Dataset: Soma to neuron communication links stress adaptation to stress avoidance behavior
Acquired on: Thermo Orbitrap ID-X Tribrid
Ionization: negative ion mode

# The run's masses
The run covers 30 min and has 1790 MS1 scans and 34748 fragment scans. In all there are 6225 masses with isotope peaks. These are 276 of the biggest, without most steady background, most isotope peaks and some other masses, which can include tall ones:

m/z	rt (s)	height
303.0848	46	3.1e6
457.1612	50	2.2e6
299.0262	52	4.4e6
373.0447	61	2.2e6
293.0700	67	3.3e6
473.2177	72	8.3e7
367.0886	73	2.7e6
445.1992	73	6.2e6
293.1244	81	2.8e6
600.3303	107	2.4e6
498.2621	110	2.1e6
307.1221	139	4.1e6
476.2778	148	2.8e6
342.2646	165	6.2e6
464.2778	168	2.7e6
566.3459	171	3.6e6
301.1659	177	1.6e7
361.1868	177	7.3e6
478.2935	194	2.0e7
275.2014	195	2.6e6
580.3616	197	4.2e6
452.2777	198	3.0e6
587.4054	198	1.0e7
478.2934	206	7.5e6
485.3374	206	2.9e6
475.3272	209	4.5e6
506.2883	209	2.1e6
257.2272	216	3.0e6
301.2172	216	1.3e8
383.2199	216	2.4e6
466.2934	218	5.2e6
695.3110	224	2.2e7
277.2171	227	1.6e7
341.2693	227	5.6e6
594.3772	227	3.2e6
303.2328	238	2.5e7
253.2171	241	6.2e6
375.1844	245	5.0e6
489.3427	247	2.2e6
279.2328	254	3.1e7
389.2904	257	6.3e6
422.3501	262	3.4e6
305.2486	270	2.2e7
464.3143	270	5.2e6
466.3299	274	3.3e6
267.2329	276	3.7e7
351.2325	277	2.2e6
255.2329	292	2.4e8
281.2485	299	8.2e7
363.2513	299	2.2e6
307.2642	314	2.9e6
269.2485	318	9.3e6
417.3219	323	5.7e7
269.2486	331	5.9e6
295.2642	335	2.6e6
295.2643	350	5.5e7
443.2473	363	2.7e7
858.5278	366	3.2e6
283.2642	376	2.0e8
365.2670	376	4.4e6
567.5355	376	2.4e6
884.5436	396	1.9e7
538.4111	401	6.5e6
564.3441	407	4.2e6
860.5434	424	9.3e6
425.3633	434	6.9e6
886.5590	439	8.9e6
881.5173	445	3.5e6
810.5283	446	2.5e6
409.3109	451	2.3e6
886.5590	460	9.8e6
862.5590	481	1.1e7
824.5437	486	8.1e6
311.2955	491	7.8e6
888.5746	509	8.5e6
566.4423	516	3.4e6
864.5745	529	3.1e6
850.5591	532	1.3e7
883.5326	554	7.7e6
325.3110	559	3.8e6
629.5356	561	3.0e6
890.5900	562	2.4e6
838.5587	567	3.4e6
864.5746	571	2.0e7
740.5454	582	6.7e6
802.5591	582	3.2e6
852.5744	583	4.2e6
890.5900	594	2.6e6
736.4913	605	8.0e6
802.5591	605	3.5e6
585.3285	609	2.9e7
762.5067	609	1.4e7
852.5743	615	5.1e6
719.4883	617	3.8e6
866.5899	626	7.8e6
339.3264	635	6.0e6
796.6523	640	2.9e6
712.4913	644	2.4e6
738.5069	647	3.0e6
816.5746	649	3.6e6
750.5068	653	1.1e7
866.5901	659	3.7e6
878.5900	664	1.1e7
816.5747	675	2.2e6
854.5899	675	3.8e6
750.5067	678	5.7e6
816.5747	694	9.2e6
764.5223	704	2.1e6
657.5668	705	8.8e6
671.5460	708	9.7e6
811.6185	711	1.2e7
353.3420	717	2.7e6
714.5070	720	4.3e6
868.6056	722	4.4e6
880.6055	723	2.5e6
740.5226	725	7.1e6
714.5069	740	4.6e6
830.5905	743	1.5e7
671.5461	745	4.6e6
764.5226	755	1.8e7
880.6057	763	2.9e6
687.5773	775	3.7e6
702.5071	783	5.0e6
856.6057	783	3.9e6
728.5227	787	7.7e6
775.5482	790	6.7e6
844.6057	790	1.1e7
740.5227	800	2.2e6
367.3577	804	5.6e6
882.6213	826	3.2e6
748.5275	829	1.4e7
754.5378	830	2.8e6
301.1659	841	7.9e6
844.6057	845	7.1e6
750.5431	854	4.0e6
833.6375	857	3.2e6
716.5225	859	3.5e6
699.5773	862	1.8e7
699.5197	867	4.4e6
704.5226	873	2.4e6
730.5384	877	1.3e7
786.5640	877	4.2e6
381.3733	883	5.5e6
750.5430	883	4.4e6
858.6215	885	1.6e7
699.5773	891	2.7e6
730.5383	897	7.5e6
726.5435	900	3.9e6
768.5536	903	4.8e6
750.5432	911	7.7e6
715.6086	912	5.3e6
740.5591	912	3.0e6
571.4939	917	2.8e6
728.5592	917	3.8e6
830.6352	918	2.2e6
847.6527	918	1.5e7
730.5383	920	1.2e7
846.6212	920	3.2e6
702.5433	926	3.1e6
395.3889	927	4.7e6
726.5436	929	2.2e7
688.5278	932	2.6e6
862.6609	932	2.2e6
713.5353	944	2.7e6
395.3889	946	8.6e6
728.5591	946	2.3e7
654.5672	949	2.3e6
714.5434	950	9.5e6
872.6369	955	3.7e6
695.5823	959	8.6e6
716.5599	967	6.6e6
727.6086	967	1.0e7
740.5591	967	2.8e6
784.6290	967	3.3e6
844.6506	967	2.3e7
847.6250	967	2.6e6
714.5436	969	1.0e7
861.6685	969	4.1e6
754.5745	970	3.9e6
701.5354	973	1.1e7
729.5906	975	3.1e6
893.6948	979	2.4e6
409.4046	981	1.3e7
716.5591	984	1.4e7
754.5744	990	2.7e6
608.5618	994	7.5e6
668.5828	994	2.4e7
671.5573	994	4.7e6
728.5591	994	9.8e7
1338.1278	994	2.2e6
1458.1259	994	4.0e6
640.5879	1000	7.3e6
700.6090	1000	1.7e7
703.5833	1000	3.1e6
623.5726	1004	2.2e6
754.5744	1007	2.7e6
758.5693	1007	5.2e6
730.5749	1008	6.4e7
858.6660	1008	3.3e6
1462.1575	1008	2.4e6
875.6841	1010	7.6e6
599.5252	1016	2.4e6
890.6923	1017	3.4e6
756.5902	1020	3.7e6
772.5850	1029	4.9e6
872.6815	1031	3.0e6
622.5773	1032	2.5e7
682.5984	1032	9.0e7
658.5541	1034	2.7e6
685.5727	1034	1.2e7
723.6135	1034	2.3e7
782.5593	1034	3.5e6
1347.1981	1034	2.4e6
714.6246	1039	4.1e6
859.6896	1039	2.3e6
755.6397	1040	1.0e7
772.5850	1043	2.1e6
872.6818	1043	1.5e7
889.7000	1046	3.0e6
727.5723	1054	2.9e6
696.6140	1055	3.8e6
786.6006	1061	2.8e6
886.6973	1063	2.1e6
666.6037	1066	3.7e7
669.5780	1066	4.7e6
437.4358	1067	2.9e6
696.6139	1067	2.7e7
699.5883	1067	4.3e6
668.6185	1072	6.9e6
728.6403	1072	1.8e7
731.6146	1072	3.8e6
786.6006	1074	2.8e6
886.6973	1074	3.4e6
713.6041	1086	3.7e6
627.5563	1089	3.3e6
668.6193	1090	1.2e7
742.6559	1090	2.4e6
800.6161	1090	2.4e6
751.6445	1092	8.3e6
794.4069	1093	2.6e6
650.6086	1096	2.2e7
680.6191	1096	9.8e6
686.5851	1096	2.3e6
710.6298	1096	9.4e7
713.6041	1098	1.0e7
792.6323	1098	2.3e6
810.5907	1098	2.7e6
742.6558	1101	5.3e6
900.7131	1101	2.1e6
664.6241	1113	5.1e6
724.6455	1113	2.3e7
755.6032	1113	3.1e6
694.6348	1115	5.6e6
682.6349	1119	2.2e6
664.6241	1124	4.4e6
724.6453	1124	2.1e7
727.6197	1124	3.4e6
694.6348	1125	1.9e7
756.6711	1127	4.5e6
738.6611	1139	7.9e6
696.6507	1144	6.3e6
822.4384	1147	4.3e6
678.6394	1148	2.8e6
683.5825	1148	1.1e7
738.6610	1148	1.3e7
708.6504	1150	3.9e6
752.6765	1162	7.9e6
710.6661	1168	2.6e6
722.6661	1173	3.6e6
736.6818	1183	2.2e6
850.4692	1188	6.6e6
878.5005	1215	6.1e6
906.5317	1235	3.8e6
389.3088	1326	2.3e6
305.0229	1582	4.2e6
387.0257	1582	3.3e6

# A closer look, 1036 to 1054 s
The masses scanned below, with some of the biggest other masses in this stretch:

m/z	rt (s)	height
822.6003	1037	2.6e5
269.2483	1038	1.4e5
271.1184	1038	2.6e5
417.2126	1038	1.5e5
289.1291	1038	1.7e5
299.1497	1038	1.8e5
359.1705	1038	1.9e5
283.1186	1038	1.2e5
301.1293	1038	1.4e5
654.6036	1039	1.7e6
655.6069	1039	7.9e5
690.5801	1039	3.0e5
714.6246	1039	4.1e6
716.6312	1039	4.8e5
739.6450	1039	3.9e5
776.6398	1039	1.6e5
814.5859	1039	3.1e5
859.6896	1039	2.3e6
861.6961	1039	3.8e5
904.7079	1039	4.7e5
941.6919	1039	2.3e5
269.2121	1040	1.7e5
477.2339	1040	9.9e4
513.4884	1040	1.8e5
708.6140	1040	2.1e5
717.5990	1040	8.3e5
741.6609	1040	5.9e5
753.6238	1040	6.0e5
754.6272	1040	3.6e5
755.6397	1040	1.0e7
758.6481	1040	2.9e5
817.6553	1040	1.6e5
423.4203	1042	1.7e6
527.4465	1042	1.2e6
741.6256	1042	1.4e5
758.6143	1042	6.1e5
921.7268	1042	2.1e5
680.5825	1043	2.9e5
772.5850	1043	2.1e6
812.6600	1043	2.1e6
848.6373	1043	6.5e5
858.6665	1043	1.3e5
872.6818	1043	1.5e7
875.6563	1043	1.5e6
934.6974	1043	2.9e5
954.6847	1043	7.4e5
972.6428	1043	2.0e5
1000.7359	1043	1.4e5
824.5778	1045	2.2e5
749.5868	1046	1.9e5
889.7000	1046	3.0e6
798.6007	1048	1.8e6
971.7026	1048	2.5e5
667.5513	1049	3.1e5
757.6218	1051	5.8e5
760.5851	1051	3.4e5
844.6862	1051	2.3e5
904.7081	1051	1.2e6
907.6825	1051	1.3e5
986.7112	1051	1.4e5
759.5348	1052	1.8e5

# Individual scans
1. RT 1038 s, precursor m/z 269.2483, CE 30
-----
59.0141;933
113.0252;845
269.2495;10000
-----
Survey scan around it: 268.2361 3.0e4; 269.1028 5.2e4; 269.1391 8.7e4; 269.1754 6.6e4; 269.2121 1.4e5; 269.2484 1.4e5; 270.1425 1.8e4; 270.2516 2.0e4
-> Composition C17H33O2-; not identified further. This scan alone may not settle the call. Confidence 0.95. The spectrum may be mixed.
Fragment ions:
269.2495 C17H33O2- precursor
59.0141 C2H3O2-

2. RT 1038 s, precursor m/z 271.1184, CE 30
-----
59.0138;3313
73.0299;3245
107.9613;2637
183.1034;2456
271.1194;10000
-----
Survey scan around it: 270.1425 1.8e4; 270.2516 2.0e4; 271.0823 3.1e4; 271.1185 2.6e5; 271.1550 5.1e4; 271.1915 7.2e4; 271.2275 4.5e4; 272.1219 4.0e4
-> Ion formula probably C13H19O6-. Confidence 0.87.
Fragment ions:
271.1194 C13H19O6- precursor
183.1034 C10H15O3- (C3H4O3 lost)
73.0299 C3H5O2-
59.0138 C2H3O2-

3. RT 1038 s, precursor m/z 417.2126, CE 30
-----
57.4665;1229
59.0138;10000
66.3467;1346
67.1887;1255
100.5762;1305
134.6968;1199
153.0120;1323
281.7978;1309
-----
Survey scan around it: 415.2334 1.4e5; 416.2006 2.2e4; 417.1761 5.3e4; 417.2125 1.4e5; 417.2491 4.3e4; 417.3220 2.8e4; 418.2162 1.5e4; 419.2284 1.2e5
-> Composition C20H33O9-; not identified further. This scan alone may not settle the call. Confidence 0.95.
Fragment ions:
59.0138 C2H3O2-

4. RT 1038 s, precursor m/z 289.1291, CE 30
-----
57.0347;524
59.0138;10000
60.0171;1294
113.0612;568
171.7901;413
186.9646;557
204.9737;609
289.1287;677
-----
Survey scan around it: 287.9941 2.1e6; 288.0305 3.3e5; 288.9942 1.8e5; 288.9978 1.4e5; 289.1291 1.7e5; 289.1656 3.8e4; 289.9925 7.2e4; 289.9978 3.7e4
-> Ion formula probably C13H21O7-. This scan alone may not settle the call. Confidence 0.89. The spectrum may be mixed.
Fragment ions:
289.1287 C13H21O7- precursor
113.0612 C6H9O2-
59.0138 C2H3O2-
57.0347 C3H5O-

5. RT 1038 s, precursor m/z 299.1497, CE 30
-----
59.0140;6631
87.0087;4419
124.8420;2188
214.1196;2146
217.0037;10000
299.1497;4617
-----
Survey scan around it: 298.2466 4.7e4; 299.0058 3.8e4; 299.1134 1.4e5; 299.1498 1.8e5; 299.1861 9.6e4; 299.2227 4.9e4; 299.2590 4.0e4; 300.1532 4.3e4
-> Ion formula probably C15H23O6-. This scan alone may not settle the call. The spectrum may be mixed.

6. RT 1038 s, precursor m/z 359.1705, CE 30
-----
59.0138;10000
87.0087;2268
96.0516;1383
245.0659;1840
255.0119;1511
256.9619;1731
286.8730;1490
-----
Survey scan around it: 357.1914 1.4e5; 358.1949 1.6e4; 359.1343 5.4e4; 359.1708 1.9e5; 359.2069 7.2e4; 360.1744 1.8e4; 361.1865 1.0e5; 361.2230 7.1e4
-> Ion formula probably C17H27O8-. Confidence 0.65.
Fragment ions:
245.0659 C10H13O7-
87.0087 C3H3O3-
59.0138 C2H3O2-

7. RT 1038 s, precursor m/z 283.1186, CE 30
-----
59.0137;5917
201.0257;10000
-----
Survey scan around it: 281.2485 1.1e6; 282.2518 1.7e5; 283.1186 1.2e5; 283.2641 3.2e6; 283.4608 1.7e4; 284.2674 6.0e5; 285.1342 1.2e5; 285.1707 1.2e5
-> Composition C14H19O6-; not identified further. This scan alone may not settle the call. The spectrum may be mixed.

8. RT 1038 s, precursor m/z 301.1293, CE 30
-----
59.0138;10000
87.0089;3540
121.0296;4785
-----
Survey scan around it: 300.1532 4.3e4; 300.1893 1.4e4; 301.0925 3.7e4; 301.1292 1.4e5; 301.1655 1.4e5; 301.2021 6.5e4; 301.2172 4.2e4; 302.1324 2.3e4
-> Ion formula probably C14H21O7-. Confidence 0.68. The spectrum may be mixed.
Fragment ions:
121.0296 C7H5O2-
87.0089 C3H3O3-
59.0138 C2H3O2-

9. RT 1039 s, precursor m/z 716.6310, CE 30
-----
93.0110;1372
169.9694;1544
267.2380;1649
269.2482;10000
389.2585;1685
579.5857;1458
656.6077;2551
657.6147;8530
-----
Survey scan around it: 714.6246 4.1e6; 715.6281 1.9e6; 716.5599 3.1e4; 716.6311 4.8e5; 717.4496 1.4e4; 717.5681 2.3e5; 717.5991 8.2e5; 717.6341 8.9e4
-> Ion formula probably C42H84NO7-. The selected precursor is its M+2 isotope peak.

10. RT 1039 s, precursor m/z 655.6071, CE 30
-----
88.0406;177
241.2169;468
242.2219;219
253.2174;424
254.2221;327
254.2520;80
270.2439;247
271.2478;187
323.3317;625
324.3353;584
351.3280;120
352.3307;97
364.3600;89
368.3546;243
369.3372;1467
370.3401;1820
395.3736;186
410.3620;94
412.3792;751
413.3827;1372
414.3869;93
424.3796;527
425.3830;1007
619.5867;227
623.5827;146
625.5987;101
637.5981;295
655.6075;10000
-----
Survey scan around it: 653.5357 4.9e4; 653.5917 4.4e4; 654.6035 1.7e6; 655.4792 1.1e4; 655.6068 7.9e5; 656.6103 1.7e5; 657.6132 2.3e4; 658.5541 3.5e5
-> Composition C40H80NO5-; not identified further. The selected precursor is its M+1 isotope peak.

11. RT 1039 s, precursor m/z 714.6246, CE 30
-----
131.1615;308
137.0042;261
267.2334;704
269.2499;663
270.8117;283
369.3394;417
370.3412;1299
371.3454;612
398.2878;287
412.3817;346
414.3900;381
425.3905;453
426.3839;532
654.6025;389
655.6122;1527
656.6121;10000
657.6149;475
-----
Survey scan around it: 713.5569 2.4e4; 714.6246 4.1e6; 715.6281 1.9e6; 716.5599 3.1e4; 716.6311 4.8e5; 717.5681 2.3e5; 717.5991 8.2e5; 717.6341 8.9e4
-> Ion formula probably C42H84NO7-. Much of the strong signal is not assigned to this ion.

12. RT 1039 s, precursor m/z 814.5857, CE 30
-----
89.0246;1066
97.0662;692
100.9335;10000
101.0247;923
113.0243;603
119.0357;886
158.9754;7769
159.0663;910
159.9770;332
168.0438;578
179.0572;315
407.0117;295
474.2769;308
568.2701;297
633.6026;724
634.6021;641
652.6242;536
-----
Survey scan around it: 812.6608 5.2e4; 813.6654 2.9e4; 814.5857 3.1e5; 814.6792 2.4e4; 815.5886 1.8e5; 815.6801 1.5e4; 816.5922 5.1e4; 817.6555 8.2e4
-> No formula scored well. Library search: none.

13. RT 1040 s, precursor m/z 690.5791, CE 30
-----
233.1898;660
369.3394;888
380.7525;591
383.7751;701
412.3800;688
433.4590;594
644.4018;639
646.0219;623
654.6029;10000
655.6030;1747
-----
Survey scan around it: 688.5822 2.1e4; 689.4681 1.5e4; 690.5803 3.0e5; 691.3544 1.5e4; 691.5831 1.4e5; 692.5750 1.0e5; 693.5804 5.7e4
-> Appears at about the same time as scan 11, and the two masses fit one molecule, C40H81NO5, as [M+CH3COO]- there and [M+Cl]- here. Likely the lipid Cer 40:0;O4 (C40H81NO5, [M+Cl]-). This ion alone may not settle the call. Confidence 0.78.
Fragment ions:
654.6029 C40H80NO5- (HCl lost)
412.3800 C25H50NO3-

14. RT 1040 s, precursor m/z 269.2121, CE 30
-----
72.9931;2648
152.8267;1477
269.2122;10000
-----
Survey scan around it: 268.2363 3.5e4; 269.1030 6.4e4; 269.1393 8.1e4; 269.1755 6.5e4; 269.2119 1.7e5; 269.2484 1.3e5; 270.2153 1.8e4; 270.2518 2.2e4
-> Composition C16H29O3-; not identified further. This scan alone may not settle the call. Confidence 0.91. The spectrum may be mixed.
Fragment ions:
269.2122 C16H29O3- precursor
72.9931 C2HO3-

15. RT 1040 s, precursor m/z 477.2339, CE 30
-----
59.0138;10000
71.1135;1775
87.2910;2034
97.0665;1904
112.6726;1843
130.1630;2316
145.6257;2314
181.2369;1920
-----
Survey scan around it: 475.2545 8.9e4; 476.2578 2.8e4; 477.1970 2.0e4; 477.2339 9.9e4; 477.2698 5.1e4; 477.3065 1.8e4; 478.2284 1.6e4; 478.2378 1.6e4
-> Ion formula probably C22H37O11-. This scan alone may not settle the call. Much of the strong signal is not assigned to this ion.

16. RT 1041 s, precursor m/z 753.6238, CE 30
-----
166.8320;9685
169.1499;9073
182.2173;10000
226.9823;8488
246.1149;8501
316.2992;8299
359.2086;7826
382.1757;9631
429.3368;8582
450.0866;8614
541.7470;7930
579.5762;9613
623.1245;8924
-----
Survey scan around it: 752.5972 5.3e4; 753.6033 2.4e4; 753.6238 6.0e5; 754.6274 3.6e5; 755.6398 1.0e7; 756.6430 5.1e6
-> Ion formula probably C45H85O8-. This scan alone may not settle the call.

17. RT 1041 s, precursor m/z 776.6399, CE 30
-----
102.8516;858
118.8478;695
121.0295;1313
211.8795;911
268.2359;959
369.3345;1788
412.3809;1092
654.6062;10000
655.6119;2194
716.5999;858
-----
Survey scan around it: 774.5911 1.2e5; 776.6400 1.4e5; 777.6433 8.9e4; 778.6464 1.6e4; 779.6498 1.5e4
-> Ion formula probably C47H86NO7-.

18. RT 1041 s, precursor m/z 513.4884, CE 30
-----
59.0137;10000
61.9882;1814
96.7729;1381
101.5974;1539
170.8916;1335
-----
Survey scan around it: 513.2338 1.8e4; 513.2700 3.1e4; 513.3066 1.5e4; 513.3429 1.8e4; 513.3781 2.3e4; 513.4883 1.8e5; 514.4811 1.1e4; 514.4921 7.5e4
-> Ion formula probably C32H65O4-. Confidence 0.72.
Fragment ions:
59.0137 C2H3O2-

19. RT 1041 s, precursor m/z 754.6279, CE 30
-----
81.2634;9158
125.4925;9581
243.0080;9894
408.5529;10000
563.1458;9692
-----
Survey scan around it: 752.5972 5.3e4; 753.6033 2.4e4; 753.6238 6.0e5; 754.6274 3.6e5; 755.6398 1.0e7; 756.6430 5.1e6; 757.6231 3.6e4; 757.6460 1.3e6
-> Ion formula probably C45H85O8-. The selected precursor is its M+1 isotope peak.

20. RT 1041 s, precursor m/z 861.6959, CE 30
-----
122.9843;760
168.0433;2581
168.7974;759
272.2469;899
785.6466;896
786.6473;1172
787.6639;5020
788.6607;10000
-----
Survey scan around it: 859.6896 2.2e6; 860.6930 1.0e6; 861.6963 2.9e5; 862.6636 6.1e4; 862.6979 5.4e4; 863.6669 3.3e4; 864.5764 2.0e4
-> Ion formula probably C48H96N2O8P-. The selected precursor is its M+2 isotope peak.

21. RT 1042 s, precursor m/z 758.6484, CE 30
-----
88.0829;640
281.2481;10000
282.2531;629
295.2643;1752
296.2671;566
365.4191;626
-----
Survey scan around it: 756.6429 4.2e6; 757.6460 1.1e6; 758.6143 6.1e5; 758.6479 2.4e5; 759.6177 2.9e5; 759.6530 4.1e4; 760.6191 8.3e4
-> Ranked ion formulas (unconfirmed): C44H88NO8- 0.19. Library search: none. The spectrum may be mixed.

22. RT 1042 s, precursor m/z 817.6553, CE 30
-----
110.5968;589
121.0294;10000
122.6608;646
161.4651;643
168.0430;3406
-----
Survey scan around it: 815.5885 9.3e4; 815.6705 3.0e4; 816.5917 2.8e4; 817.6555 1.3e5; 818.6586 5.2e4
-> Ion formula probably C50H89O8-. Confidence 0.71.
Fragment ions:
168.0430 C8H8O4-•
121.0294 C7H5O2-

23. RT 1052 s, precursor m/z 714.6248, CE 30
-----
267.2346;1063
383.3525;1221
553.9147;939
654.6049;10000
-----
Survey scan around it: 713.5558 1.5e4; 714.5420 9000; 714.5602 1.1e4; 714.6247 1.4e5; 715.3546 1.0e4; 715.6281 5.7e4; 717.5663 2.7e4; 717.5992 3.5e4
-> Composition C42H84NO7-; not identified further. Confidence 0.96. Likely class: Sphingolipids.
Fragment ions:
654.6049 C40H80NO5- (C2H4O2 lost)
383.3525 C24H47O3-

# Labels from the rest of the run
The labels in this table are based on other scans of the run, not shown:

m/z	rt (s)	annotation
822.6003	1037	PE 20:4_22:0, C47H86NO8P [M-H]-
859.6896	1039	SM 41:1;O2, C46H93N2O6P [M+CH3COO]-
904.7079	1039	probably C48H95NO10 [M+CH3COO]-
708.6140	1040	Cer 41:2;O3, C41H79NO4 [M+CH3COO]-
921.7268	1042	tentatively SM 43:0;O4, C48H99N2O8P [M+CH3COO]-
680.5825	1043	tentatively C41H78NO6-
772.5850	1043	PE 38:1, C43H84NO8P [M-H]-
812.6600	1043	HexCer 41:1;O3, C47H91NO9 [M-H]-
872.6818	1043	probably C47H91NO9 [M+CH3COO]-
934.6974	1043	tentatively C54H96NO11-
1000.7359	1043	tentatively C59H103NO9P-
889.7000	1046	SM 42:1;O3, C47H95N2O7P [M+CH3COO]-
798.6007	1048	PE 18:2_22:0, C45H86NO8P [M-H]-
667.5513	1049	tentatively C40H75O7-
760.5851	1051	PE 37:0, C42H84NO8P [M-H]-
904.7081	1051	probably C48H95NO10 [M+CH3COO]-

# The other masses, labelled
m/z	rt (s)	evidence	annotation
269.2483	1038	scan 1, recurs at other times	probably C17H33O2- (the spectrum may be mixed) (perhaps background, or a peak's tail)
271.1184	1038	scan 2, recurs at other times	tentatively C13H19O6- (perhaps background, or a peak's tail)
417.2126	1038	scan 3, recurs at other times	probably C20H33O9- (perhaps background, or a peak's tail)
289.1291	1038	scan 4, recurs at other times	tentatively C13H21O7- (the spectrum may be mixed) (perhaps background, or a peak's tail)
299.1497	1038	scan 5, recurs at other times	tentatively C15H23O6- (the spectrum may be mixed) (perhaps background, or a peak's tail)
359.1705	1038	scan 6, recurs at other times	tentatively C17H27O8- (perhaps background, or a peak's tail)
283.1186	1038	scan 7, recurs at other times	probably C14H19O6- (the spectrum may be mixed) (perhaps background, or a peak's tail)
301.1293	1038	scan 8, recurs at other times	tentatively C14H21O7- (the spectrum may be mixed) (perhaps background, or a peak's tail)
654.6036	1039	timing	probably [M-H]- of the molecule that gives 690.5801 (likely Cer 40:0;O4)
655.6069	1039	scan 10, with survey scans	probably an isotope peak of 654.6036
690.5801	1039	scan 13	likely Cer 40:0;O4, C40H81NO5 [M+Cl]-
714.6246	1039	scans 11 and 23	tentatively C42H84NO7- (the spectrum may be mixed)
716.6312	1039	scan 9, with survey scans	probably an isotope peak of 714.6246
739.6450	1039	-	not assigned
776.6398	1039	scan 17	tentatively C47H86NO7-
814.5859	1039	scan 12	not assigned
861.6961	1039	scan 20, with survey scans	probably an isotope peak of 859.6896
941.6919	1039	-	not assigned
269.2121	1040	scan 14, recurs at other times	probably C16H29O3- (the spectrum may be mixed) (perhaps background, or a peak's tail)
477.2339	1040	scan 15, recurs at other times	tentatively C22H37O11- (the spectrum may be mixed) (perhaps background, or a peak's tail)
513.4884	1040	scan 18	tentatively C32H65O4-
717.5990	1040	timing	probably [M+NO3]- of the molecule that gives 690.5801 (likely Cer 40:0;O4)
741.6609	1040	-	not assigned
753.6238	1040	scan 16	tentatively C45H85O8-
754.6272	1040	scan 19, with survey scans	probably an isotope peak of 753.6238
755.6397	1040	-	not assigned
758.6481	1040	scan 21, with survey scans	probably an isotope peak of 755.6397
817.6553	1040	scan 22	tentatively C50H89O8-
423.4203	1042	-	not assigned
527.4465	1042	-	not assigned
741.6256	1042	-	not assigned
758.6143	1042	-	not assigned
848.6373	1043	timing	probably [M+Cl]- of the molecule that gives 812.6600 (HexCer 41:1;O3)
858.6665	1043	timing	probably [M+HCOO]- of the molecule that gives 812.6600 (HexCer 41:1;O3)
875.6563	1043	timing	probably [M+NO3]- of the molecule that gives 812.6600 (HexCer 41:1;O3)
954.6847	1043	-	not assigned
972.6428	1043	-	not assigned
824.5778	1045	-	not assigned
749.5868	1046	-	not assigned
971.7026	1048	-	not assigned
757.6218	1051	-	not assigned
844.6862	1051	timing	probably [M-H]- of the molecule that gives 904.7081 (C48H95NO10)
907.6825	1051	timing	probably [M+NO3]- of the molecule that gives 904.7081 (C48H95NO10)
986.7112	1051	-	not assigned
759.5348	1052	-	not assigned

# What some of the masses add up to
- At 1039 s, 3 masses probably come from one molecule, likely Cer 40:0;O4 (C40H81NO5): 690.5801 [M+Cl]-, 654.6036 [M-H]- and 717.5990 [M+NO3]-.
- At 1043 s, 4 masses probably come from one molecule, HexCer 41:1;O3 (C47H91NO9): 812.6600 [M-H]-, 858.6665 [M+HCOO]-, 848.6373 [M+Cl]- and 875.6563 [M+NO3]-.
- At 1051 s, 3 masses probably come from one molecule, C48H95NO10: 904.7081 [M+CH3COO]-, 844.6862 [M-H]- and 907.6825 [M+NO3]-.